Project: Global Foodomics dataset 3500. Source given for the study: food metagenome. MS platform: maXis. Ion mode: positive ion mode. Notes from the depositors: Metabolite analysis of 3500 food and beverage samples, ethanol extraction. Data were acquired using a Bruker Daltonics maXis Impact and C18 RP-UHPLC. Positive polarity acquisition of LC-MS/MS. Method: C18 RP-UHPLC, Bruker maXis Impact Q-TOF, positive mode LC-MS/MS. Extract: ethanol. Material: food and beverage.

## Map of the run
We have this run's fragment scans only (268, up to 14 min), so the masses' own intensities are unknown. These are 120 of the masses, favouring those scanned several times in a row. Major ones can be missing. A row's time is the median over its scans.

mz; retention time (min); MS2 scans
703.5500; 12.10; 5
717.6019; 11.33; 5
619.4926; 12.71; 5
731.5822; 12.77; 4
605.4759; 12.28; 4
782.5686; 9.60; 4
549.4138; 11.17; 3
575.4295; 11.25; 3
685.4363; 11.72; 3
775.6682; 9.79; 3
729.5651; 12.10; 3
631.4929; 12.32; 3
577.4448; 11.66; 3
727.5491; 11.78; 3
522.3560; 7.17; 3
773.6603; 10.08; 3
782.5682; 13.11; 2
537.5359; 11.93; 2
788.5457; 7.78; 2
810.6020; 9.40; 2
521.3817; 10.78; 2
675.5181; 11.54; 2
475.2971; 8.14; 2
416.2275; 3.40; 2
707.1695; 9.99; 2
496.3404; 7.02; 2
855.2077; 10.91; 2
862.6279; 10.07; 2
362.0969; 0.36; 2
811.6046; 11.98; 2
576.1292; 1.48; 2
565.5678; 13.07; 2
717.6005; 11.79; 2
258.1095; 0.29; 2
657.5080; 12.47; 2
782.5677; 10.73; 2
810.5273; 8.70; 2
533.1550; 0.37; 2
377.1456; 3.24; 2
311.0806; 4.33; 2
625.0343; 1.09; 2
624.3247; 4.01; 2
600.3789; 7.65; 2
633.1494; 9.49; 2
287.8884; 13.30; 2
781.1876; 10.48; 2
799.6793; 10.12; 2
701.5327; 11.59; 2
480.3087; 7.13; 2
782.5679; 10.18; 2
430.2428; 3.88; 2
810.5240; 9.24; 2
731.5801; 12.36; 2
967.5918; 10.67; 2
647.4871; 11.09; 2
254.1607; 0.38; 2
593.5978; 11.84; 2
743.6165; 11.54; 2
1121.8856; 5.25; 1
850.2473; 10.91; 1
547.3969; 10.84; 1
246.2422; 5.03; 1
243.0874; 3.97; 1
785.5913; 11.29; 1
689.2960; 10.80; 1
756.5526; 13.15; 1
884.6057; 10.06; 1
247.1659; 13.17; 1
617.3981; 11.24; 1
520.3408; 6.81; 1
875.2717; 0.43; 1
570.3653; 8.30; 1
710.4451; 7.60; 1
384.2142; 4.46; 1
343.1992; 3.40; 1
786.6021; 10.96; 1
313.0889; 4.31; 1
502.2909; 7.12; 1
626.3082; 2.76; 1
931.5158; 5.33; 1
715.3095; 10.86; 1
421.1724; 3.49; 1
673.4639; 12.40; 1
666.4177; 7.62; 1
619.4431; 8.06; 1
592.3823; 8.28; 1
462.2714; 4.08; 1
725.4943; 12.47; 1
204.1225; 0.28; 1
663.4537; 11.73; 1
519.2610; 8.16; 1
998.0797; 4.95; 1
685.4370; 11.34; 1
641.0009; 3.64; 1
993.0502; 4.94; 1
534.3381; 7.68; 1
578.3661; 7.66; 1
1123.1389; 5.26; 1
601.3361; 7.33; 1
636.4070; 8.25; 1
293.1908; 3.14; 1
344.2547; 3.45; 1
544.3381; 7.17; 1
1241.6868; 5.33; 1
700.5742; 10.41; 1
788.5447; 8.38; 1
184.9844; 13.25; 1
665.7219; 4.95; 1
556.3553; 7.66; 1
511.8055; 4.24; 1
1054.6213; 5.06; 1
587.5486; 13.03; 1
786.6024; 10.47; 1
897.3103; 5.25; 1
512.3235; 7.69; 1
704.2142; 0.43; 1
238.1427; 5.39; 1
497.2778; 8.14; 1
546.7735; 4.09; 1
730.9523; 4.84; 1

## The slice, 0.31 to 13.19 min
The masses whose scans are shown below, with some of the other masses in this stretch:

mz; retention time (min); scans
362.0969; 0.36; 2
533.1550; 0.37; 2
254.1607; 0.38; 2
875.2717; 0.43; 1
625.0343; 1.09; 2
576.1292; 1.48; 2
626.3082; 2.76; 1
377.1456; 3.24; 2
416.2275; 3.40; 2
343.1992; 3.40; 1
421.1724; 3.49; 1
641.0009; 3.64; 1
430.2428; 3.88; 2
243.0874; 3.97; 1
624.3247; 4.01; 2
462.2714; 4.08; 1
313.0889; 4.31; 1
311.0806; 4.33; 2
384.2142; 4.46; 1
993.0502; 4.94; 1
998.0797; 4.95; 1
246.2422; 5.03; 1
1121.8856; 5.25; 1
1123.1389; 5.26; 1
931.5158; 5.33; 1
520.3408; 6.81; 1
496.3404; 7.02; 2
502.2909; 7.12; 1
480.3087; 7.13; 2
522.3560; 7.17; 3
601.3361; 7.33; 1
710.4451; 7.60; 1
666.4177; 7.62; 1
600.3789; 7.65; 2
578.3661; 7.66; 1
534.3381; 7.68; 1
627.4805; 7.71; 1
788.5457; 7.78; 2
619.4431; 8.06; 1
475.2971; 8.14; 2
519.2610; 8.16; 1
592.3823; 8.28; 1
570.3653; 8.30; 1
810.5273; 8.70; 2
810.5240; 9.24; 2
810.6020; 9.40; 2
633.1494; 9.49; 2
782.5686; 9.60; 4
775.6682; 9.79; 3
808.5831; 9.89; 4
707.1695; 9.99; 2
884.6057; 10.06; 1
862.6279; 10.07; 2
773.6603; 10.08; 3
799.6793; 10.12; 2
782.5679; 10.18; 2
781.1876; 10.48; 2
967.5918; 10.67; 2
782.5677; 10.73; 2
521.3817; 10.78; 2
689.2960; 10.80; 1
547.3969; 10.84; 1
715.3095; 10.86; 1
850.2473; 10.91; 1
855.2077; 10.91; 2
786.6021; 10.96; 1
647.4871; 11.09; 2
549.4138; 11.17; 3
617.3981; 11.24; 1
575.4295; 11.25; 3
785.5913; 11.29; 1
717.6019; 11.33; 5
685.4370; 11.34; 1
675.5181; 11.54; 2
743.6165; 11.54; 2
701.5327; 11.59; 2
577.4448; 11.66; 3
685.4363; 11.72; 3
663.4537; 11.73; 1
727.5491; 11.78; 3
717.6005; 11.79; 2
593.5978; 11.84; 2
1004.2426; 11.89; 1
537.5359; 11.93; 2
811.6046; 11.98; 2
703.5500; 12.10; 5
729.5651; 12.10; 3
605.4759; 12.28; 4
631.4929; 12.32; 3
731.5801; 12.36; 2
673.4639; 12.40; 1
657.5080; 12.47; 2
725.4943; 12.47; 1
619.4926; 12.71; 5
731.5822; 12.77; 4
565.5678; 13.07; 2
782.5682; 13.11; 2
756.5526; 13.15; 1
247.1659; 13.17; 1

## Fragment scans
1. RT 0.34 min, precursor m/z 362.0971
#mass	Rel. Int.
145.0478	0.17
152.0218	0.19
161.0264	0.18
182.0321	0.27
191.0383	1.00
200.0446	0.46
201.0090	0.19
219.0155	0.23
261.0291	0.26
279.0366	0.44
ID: Tentative composition C14H17N3NaO7+. Another ion of the same compound would help confirm this.
Peak assignments: 182.0321: C8H5N3NaO+ (C6H12O6 lost); 200.0446: C10H6N3O2+

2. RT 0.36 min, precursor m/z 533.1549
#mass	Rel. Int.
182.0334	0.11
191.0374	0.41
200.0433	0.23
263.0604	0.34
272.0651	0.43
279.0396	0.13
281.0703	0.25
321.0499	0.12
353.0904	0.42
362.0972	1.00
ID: Neutral losses: C6H12O6 to 353.0904. Candidate ion formulas, none certain: C20H29N4O11S+ 0.08.

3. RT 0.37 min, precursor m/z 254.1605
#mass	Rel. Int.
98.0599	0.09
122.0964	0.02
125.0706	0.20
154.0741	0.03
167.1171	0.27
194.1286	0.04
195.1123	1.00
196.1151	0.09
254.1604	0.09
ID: [M+H]+ of C11H19N5O2; a weak lead is Verpacamide A, NC(N)=NCCCC1NC(=O)C2CCCN2C1=O or something close to it. Class: Carboxylic acids and derivatives.
Peak assignments: 98.0599: C5H8NO+ (C6H12N4O lost); 125.0706: C6H9N2O+ (C5H11N3O lost); 167.1171: C9H15N2O+ (C2H5N3O lost); 194.1286: C10H16N3O+ (CH4N2O lost); 195.1123: C10H15N2O2+ (CH5N3 lost); 254.1604: precursor

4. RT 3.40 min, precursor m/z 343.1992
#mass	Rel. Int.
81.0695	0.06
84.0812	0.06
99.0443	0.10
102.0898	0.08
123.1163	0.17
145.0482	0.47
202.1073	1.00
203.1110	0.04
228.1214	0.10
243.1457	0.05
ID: Small ions: 123.1163 C9H15+, 99.0443 C5H7O2+, 84.0812 C5H10N+, 81.0695 C6H9+.

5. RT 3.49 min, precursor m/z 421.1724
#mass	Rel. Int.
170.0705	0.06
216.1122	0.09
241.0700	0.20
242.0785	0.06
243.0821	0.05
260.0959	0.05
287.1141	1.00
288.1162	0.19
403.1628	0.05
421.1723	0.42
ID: Ion C19H25N4O7+, likely [M+H]+ of C19H24N4O7; structure open. Class: Pteridines and derivatives.
Chance of each structure for C19H24N4O7 [M+H]+: Cc1cc2nc3c(=O)[nH]c(=O)nc-3n(CC(O)C(O)C(O)CO)c2cc1CCCO (in silico), p=0.08; Cc1cc2nc3c(=O)n(C(C)O)c(=O)nc-3n(CC(O)C(O)C(O)CO)c2cc1C, p=0.04; something else, p=0.88
Peak assignments: 170.0705: C10H8N3+; 216.1122: C12H14N3O+; 241.0700: C11H13O6+ (C8H12N4O lost); 287.1141: C14H15N4O3+ (C5H10O4 lost); 421.1723: precursor

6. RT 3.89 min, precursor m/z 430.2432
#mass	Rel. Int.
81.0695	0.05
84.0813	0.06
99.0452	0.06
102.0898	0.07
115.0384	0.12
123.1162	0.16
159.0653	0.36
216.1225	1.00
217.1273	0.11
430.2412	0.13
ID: Likely COC(=O)CCC(=O)OCCN1C(C)(C)CC(OC(=O)CCC(=O)OC)CC1(C)C (C21H35NO8, [M+H]+). Class: Carboxylic acids and derivatives.
Chance of each structure for C21H35NO8 [M+H]+: COC(=O)CCC(=O)OCCN1C(C)(C)CC(OC(=O)CCC(=O)OC)CC1(C)C, p=0.78; something else, p=0.22
Peak assignments: 81.0695: C6H9+; 84.0813: C5H10N+ tetrahydropyridinium (piperidine type); 115.0384: C5H7O3+ from *C(=O)CCC(=O)OC; 123.1162: C9H15+; 159.0653: C7H11O4+ from *CCOC(=O)CCC(=O)OC; 216.1225: C10H18NO4+; 430.2412: precursor

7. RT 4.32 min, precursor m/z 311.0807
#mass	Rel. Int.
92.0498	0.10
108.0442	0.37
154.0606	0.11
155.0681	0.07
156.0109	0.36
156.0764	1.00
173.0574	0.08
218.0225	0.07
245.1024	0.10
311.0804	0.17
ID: Likely Sulfadimethoxine, COc1cc(NS(=O)(=O)c2ccc(N)cc2)nc(OC)n1 (C12H14N4O4S, [M+H]+). Class: Benzene and substituted derivatives.
Chance of each structure for C12H14N4O4S [M+H]+: Sulfadimethoxine, COc1cc(NS(=O)(=O)c2ccc(N)cc2)nc(OC)n1, p=0.79; sulphamoprine, COc1cc(OC)nc(NS(=O)(=O)c2ccc(N)cc2)n1, p=0.09; Sulfadoxine, COc1ncnc(NS(=O)(=O)c2ccc(N)cc2)c1OC, p=0.05; something else, p=0.07
Peak assignments: 92.0498: C6H6N+ from *c1ccc(N)cc1; 108.0442: C6H6NO+; 154.0606: C6H8N3O2+ from *Nc1cc(OC)nc(OC)n1; 156.0109: C6H6NO2S+ from *S(=O)(=O)c1ccc(N)cc1; 156.0764: C6H10N3O2+ from *Nc1cc(OC)nc(OC)n1; 218.0225: C6H8N3O4S+ from *S(=O)(=O)Nc1cc(OC)nc(OC)n1; 245.1024: C12H13N4O2+ (H2O2S lost); 311.0804: precursor

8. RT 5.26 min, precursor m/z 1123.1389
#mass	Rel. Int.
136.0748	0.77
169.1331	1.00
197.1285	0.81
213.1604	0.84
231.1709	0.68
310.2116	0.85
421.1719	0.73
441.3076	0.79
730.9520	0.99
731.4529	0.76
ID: No confident match or formula.

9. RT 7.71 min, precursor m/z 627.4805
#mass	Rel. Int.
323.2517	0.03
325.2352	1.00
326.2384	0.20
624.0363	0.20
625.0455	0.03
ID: Ion formula C34H68NaO8+; adduct and structure open.

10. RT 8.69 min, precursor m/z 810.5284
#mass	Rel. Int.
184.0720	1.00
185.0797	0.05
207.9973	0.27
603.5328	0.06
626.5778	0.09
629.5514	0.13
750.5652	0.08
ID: Ion formula C44H77NO10P+; adduct and structure open. Class: Glycerophospholipids. This scan alone may not settle the call.
Peak assignments: 184.0720: C5H15NO4P+; 185.0797: C9H13O4+; 603.5328: C39H71O4+; 629.5514: C41H73O4+ (C3H4NO6P lost)

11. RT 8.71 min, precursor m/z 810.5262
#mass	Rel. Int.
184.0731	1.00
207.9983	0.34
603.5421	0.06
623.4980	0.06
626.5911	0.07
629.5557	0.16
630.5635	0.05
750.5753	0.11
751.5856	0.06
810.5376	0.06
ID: Ion formula C44H77NO10P+; adduct and structure open. Class: Glycerophospholipids.
Peak assignments: 184.0731: C5H15NO4P+; 623.4980: C34H72O7P+ (C10H5NO3 lost)

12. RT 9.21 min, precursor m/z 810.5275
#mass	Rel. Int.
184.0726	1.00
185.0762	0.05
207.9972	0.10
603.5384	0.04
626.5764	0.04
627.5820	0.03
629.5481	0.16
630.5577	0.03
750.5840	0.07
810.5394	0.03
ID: Tentative composition C44H77NO10P+. Class: Glycerophospholipids. This scan alone may not settle the call.
Peak assignments: 184.0726: C5H15NO4P+; 629.5481: C41H73O4+ (C3H4NO6P lost)

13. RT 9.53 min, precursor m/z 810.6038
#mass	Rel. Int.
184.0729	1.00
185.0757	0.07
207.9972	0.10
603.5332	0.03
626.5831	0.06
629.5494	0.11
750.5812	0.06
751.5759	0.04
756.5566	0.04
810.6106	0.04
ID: Level 3: PC 38:4 | C46H84NO8P | [M+H]+. Sum composition; the individual chains are not resolved.
Peak assignments: 184.0729: C5H15NO4P+; 629.5494: C41H73O4+ (C5H12NO4P lost); 750.5812: C44H81NO6P+ (C2H4O2 lost)

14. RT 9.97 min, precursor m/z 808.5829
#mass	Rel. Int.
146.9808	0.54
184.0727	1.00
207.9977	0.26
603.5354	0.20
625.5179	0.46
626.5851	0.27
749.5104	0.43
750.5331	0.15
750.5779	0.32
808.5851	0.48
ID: Tentative composition C44H84NNaO8P+. Class: Glycerophospholipids.
Peak assignments: 146.9808: C2H5NaO4P+; 207.9977: C3H8NNaO6P+; 603.5354: C39H71O4+; 749.5104: C41H75NaO8P+ (C3H9N lost); 808.5851: precursor

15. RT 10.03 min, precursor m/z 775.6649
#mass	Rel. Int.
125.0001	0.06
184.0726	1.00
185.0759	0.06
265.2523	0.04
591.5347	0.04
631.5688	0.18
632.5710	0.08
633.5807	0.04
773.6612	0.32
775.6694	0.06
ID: sphingomyelin; SM 39:0;O2; C44H91N2O6P; [M+H]+.
Peak assignments: 125.0001: C2H6O4P+; 184.0726: C5H15NO4P+; 265.2523: C18H33O+; 775.6694: precursor

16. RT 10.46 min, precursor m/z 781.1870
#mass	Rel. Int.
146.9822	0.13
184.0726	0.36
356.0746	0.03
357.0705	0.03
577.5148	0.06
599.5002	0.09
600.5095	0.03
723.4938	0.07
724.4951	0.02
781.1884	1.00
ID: Reads as siloxane background ion. This scan alone may not settle the call.

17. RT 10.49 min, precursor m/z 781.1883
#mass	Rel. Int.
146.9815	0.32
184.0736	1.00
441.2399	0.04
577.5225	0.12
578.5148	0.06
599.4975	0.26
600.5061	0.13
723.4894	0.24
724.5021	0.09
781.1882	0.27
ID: Reads as siloxane background ion. This scan alone may not settle the call.

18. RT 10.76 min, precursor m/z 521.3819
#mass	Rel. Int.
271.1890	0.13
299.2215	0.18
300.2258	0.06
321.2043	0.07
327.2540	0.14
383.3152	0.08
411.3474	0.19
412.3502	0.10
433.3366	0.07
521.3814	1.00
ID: Tentative composition C29H54NaO6+.
Peak assignments: 271.1890: C15H27O4+; 299.2215: C17H31O4+; 321.2043: C17H30NaO4+; 327.2540: C19H35O4+ (C10H19NaO2 lost); 383.3152: C23H43O4+ (C6H11NaO2 lost); 411.3474: C25H47O4+ (C4H7NaO2 lost); 521.3814: precursor

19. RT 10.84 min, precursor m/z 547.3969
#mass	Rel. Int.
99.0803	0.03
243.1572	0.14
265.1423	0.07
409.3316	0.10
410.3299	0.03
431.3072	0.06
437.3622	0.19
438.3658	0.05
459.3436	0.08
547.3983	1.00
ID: Tentative composition C31H56NaO6+.
Peak assignments: 99.0803: C6H11O+; 243.1572: C11H24NaO4+; 265.1423: C15H21O4+; 409.3316: C25H45O4+ (C6H11NaO2 lost); 437.3622: C27H49O4+ (C4H7NaO2 lost); 547.3983: precursor

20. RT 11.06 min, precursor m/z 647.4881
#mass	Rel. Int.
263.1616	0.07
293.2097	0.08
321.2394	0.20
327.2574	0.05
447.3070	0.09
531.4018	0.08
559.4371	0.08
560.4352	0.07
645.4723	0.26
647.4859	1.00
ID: Tentative composition C37H68NaO7+. This scan alone may not settle the call.
Peak assignments: 263.1616: C14H24NaO3+; 293.2097: C18H29O3+; 321.2394: C18H34NaO3+; 447.3070: C25H44NaO5+; 531.4018: C31H56NaO5+ (C6H12O2 lost); 559.4371: C35H59O5+; 647.4859: precursor

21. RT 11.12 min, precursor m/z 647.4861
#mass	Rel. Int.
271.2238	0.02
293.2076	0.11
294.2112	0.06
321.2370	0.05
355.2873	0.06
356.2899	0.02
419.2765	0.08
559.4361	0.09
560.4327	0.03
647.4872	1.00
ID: Tentative composition C37H68NaO7+.
Peak assignments: 293.2076: C16H30NaO3+; 419.2765: C23H40NaO5+; 559.4361: C35H59O5+; 647.4872: precursor

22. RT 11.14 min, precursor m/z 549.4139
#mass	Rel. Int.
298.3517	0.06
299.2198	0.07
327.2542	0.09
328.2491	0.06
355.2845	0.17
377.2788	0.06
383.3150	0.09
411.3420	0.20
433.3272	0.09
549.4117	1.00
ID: Tentative composition C31H58NaO6+.
Peak assignments: 355.2845: C21H39O4+ (C10H19NaO2 lost); 383.3150: C23H43O4+ (C8H15NaO2 lost); 411.3420: C23H48NaO4+ (C8H10O2 lost); 433.3272: C25H46NaO4+ (C6H12O2 lost); 549.4117: precursor

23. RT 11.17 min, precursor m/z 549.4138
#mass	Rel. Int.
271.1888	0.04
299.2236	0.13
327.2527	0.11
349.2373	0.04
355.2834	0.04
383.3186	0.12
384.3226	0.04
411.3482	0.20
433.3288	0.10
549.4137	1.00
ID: Ion formula C31H58NaO6+; adduct and structure open. This scan alone may not settle the call.

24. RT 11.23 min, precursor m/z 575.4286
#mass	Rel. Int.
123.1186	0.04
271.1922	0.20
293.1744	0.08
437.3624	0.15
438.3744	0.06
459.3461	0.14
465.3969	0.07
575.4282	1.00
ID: Tentative composition C33H60NaO6+. This scan alone may not settle the call.

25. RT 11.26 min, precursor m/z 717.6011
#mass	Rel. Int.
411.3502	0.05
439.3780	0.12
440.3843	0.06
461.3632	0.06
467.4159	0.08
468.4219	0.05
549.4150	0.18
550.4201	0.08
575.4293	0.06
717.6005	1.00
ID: Tentative composition C45H81O6+. This scan alone may not settle the call.
Peak assignments: 439.3780: C27H51O4+; 461.3632: C29H49O4+; 549.4150: C33H57O6+ (C12H24 lost); 575.4293: C35H59O6+ (C10H22 lost); 717.6005: precursor

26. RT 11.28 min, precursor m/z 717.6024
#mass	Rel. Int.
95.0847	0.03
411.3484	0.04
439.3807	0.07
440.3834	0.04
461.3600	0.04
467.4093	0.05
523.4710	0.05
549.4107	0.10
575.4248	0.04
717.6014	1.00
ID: Tentative composition C45H81O6+. This scan alone may not settle the call.

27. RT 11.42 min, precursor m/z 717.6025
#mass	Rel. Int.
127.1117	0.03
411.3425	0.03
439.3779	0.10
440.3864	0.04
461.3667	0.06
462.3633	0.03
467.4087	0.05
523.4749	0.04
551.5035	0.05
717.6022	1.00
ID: Ion C45H81O6+, likely [M+H]+ of C45H80O6; structure open. Class: Glycerolipids.
Peak assignments: 127.1117: C8H15O+; 439.3779: C27H51O4+; 467.4087: C29H55O4+; 551.5035: C35H67O4+ (C10H14O2 lost); 717.6022: precursor

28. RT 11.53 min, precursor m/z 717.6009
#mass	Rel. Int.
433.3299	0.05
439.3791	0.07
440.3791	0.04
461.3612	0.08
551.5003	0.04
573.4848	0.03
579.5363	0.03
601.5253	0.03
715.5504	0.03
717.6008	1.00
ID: Ion C43H82NaO6+, likely [M+Na]+ of C43H82O6; structure open. Class: Glycerolipids.
Peak assignments: 433.3299: C25H46NaO4+; 439.3791: C27H51O4+; 461.3612: C27H50NaO4+; 573.4848: C35H66NaO4+ (C8H16O2 lost); 579.5363: C37H71O4+ (C6H11NaO2 lost); 717.6008: precursor

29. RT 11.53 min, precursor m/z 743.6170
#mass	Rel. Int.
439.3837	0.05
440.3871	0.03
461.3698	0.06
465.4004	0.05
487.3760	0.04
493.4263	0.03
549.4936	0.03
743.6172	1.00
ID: Ion formula C47H83O6+; adduct and structure open. This scan alone may not settle the call.

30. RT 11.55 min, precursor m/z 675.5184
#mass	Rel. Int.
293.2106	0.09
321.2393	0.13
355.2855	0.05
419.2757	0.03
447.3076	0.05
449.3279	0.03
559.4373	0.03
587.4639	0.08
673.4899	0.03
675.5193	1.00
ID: Tentative composition C39H72NaO7+.
Peak assignments: 293.2106: C18H29O3+; 321.2393: C18H34NaO3+; 419.2757: C23H40NaO5+; 447.3076: C25H44NaO5+; 675.5193: precursor

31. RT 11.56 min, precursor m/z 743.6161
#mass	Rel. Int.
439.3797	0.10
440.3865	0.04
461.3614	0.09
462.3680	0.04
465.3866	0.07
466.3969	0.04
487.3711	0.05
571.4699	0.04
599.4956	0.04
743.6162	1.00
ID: Tentative composition C47H83O6+. This scan alone may not settle the call.

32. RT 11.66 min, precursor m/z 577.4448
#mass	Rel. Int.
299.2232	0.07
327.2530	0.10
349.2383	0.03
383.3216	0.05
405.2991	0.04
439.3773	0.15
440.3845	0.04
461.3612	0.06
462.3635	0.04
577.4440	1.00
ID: Tentative composition C33H62NaO6+.
Peak assignments: 327.2530: C19H35O4+; 439.3773: C27H51O4+ (C6H11NaO2 lost); 461.3612: C27H50NaO4+ (C6H12O2 lost); 577.4440: precursor

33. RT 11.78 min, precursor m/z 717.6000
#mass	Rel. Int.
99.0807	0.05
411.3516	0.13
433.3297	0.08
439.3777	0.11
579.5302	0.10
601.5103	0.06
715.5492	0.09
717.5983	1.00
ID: Ion formula C43H82NaO6+; adduct and structure open. Class: Glycerolipids.
Peak assignments: 99.0807: C6H11O+; 433.3297: C25H46NaO4+; 439.3777: C27H51O4+; 579.5302: C35H72NaO4+ (C8H10O2 lost); 717.5983: precursor

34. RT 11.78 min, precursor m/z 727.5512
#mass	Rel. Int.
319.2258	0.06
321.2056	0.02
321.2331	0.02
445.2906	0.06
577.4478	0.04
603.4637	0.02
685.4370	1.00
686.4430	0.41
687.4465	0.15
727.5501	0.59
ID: Tentative composition C43H76NaO7+. This scan alone may not settle the call. Some main peaks are unassigned, so the spectrum may be mixed.

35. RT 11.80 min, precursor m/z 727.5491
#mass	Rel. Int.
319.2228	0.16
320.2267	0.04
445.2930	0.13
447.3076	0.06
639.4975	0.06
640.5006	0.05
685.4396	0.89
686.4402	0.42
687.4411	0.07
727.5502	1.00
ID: Tentative composition C43H76NaO7+. Some main peaks are unassigned, so the spectrum may be mixed.

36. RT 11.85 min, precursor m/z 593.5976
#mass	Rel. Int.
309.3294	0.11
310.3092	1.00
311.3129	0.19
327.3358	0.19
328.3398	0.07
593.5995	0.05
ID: [M+H]+ of C38H76N2O2; probably CCCCCCCCCCCCCCCCCC(=O)NCCNC(=O)CCCCCCCCCCCCCCCCC or a near isomer. Class: Fatty Acyls.
Peak assignments: 310.3092: C20H40NO+; 327.3358: C20H43N2O+; 593.5995: precursor

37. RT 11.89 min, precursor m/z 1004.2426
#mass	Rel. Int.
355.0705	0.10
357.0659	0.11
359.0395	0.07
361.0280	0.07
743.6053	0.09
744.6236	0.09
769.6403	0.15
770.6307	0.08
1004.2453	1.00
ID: Reads as siloxane background ion. This scan alone may not settle the call.

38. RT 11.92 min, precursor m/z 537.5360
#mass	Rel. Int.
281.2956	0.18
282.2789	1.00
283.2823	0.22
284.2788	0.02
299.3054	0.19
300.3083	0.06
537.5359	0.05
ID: [M+H]+ of C34H68N2O2; a weak lead is N-[2-(hexadecanoylamino)ethyl]hexadecanamide, CCCCCCCCCCCCCCCC(=O)NCCNC(=O)CCCCCCCCCCCCCCC or something close to it. Class: Fatty Acyls.
Peak assignments: 281.2956: C18H37N2+; 282.2789: C18H36NO+; 299.3054: C18H39N2O+; 537.5359: precursor

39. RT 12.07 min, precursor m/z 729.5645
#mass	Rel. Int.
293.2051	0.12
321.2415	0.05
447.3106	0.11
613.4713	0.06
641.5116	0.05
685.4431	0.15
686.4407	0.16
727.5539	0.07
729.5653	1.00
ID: Tentative composition C43H78NaO7+. This scan alone may not settle the call.

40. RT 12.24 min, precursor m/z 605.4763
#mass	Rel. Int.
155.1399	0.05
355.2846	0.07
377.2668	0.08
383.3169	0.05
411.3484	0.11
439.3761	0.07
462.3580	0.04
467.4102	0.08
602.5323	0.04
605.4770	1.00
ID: Ion formula C35H66NaO6+; adduct and structure open. This scan alone may not settle the call.

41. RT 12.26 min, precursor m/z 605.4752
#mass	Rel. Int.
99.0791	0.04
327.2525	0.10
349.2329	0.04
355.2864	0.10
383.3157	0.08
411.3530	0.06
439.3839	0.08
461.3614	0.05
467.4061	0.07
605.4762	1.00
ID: Ion formula C35H66NaO6+; adduct and structure open. Class: Glycerolipids.
Peak assignments: 327.2525: C19H35O4+; 349.2329: C19H34NaO4+; 383.3157: C23H43O4+; 461.3614: C27H50NaO4+ (C8H16O2 lost); 605.4762: precursor

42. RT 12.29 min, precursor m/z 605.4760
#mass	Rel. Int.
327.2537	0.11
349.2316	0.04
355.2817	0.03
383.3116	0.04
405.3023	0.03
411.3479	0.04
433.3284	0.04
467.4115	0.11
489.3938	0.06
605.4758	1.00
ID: Ion formula C35H66NaO6+; adduct and structure open. This scan alone may not settle the call.

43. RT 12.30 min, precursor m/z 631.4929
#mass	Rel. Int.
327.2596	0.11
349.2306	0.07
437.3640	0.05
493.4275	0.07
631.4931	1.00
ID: Ion formula C37H68NaO6+; adduct and structure open. This scan alone may not settle the call.

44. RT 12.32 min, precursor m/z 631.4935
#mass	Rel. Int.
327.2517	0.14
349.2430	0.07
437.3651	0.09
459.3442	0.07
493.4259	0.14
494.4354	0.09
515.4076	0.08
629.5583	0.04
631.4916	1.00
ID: Tentative composition C37H68NaO6+.
Peak assignments: 327.2517: C19H35O4+; 459.3442: C27H48NaO4+ (C10H20O2 lost); 493.4259: C31H57O4+ (C6H11NaO2 lost); 515.4076: C31H56NaO4+ (C6H12O2 lost); 631.4916: precursor

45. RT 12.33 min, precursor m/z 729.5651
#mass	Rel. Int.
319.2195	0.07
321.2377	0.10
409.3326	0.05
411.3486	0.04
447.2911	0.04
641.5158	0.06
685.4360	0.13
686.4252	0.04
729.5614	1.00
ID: Tentative composition C43H78NaO7+. This scan alone may not settle the call.

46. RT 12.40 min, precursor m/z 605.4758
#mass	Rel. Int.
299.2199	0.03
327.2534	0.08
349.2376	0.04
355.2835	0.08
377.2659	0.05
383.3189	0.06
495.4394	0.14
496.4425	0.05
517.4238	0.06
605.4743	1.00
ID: Tentative composition C35H66NaO6+.
Peak assignments: 327.2534: C19H35O4+; 355.2835: C21H39O4+; 377.2659: C21H38NaO4+; 605.4743: precursor

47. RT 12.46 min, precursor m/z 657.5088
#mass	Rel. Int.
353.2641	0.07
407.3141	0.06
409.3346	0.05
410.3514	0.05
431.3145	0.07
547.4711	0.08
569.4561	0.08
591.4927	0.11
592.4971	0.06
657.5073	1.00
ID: Ion C39H70NaO6+, likely [M+Na]+ of C39H70O6; structure open. Class: Glycerolipids.
Peak assignments: 353.2641: C19H38NaO4+; 410.3514: C27H47NaO+•; 569.4561: C37H61O4+; 591.4927: C35H68NaO5+ (C4H2O lost); 657.5073: precursor

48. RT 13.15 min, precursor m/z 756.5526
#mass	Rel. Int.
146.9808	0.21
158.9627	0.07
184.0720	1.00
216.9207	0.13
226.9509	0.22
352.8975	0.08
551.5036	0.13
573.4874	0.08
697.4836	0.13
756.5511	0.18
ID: Ion C42H79NO8P+, likely [M+H]+ of C42H78NO8P; structure open. Class: Glycerophospholipids.
Peak assignments: 184.0720: C5H15NO4P+; 551.5036: C35H67O4+; 573.4874: C37H65O4+ (C5H14NO4P lost); 756.5511: precursor

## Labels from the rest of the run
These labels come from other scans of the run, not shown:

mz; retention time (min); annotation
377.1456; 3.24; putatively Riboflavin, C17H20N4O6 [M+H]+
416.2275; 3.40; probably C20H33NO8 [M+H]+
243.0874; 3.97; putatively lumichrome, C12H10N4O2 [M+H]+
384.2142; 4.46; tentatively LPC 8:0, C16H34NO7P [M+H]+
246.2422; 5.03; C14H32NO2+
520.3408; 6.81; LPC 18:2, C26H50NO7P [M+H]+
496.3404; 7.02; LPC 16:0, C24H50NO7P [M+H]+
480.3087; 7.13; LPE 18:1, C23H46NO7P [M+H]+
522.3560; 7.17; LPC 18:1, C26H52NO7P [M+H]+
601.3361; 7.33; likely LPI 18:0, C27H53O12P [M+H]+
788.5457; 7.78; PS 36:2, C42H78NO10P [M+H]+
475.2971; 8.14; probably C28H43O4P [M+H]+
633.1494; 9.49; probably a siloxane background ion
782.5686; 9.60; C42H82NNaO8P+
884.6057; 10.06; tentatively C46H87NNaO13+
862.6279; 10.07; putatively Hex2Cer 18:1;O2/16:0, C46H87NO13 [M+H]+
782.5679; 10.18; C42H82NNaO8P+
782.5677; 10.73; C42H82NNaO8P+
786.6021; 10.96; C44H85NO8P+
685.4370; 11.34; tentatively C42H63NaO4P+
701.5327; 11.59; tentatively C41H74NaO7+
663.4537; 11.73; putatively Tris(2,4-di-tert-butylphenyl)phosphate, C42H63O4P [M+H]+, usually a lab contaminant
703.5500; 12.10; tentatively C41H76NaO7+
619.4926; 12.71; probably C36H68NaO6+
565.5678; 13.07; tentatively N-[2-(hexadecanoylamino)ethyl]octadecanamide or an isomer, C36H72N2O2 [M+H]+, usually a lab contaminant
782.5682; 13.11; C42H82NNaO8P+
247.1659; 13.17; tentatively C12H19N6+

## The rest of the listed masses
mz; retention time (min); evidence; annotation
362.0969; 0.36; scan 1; tentatively C14H17N3NaO7+
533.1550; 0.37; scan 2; unknown
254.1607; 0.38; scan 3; tentatively Verpacamide A or an isomer, C11H19N5O2 [M+H]+
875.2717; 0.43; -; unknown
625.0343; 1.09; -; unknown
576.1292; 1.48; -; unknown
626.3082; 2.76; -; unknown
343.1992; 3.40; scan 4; unknown
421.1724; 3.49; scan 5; probably C19H24N4O7 [M+H]+
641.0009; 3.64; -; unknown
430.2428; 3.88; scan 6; likely COC(=O)CCC(=O)OCCN1C(C)(C)CC(OC(=O)CCC(=O)OC)CC1(C)C, C21H35NO8 [M+H]+, usually a lab contaminant
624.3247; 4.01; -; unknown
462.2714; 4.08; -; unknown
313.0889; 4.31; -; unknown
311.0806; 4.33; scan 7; likely Sulfadimethoxine, C12H14N4O4S [M+H]+, often an added standard
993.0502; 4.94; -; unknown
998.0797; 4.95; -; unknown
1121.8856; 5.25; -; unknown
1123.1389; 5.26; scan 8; unknown
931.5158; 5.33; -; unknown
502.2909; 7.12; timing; probably [M+Na]+ of the molecule that gives 480.3087 (LPE 18:1)
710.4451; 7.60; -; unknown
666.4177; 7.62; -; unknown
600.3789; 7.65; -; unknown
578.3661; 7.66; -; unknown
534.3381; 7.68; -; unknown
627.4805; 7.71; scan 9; C34H68NaO8+
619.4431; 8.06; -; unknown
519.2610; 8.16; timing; probably [M+2Na-H]+ of the molecule that gives 475.2971 (C28H43O4P)
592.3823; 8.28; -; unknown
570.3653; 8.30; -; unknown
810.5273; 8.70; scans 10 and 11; probably C44H77NO10P+
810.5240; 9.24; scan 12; tentatively C44H77NO10P+
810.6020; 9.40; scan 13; PC 38:4, C46H84NO8P [M+H]+
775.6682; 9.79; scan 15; SM 39:0;O2, C44H91N2O6P [M+H]+
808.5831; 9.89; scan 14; tentatively C44H84NNaO8P+
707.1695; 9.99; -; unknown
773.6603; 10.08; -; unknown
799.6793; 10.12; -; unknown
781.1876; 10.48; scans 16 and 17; probably a siloxane background ion
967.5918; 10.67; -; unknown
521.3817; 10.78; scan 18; tentatively C29H54NaO6+
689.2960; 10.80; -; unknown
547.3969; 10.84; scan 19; tentatively C31H56NaO6+
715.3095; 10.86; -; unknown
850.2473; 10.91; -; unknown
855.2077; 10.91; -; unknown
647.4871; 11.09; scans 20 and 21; tentatively C37H68NaO7+
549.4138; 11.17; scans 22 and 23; tentatively C31H58NaO6+
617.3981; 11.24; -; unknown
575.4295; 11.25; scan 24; tentatively C33H60NaO6+
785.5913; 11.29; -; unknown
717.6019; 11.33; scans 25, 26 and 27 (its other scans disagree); probably C45H80O6 [M+H]+
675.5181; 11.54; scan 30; tentatively C39H72NaO7+
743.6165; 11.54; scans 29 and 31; probably C47H83O6+
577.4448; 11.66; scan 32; tentatively C33H62NaO6+
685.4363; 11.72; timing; probably [M+Na]+ of the molecule that gives 663.4537 (putatively Tris(2,4-di-tert-butylphenyl)phosphate), usually a lab contaminant
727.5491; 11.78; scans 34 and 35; tentatively C43H76NaO7+ (the spectrum may be mixed)
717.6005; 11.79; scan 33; C43H82NaO6+
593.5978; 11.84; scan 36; likely CCCCCCCCCCCCCCCCCC(=O)NCCNC(=O)CCCCCCCCCCCCCCCCC or an isomer, C38H76N2O2 [M+H]+, usually a lab contaminant
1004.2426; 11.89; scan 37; probably a siloxane background ion
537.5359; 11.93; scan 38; tentatively N-[2-(hexadecanoylamino)ethyl]hexadecanamide or an isomer, C34H68N2O2 [M+H]+, usually a lab contaminant
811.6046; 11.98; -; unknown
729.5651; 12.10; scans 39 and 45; tentatively C43H78NaO7+
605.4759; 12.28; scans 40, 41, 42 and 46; probably C35H66NaO6+
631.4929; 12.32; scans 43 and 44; probably C37H68NaO6+
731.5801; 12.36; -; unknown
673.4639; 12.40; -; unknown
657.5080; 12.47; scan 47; probably C39H70O6 [M+Na]+
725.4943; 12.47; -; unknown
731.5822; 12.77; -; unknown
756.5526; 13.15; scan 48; probably C42H78NO8P [M+H]+

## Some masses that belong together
- At 7.13 min, 2 masses probably come from one molecule, LPE 18:1 (C23H46NO7P): 480.3087 [M+H]+ and 502.2909 [M+Na]+.
- At 8.14 min, 2 masses probably come from one molecule, C28H43O4P: 475.2971 [M+H]+ and 519.2610 [M+2Na-H]+.
- At 11.73 min, 2 masses probably come from one molecule, putatively Tris(2,4-di-tert-butylphenyl)phosphate (C42H63O4P), usually a lab contaminant: 663.4537 [M+H]+ and 685.4363 [M+Na]+.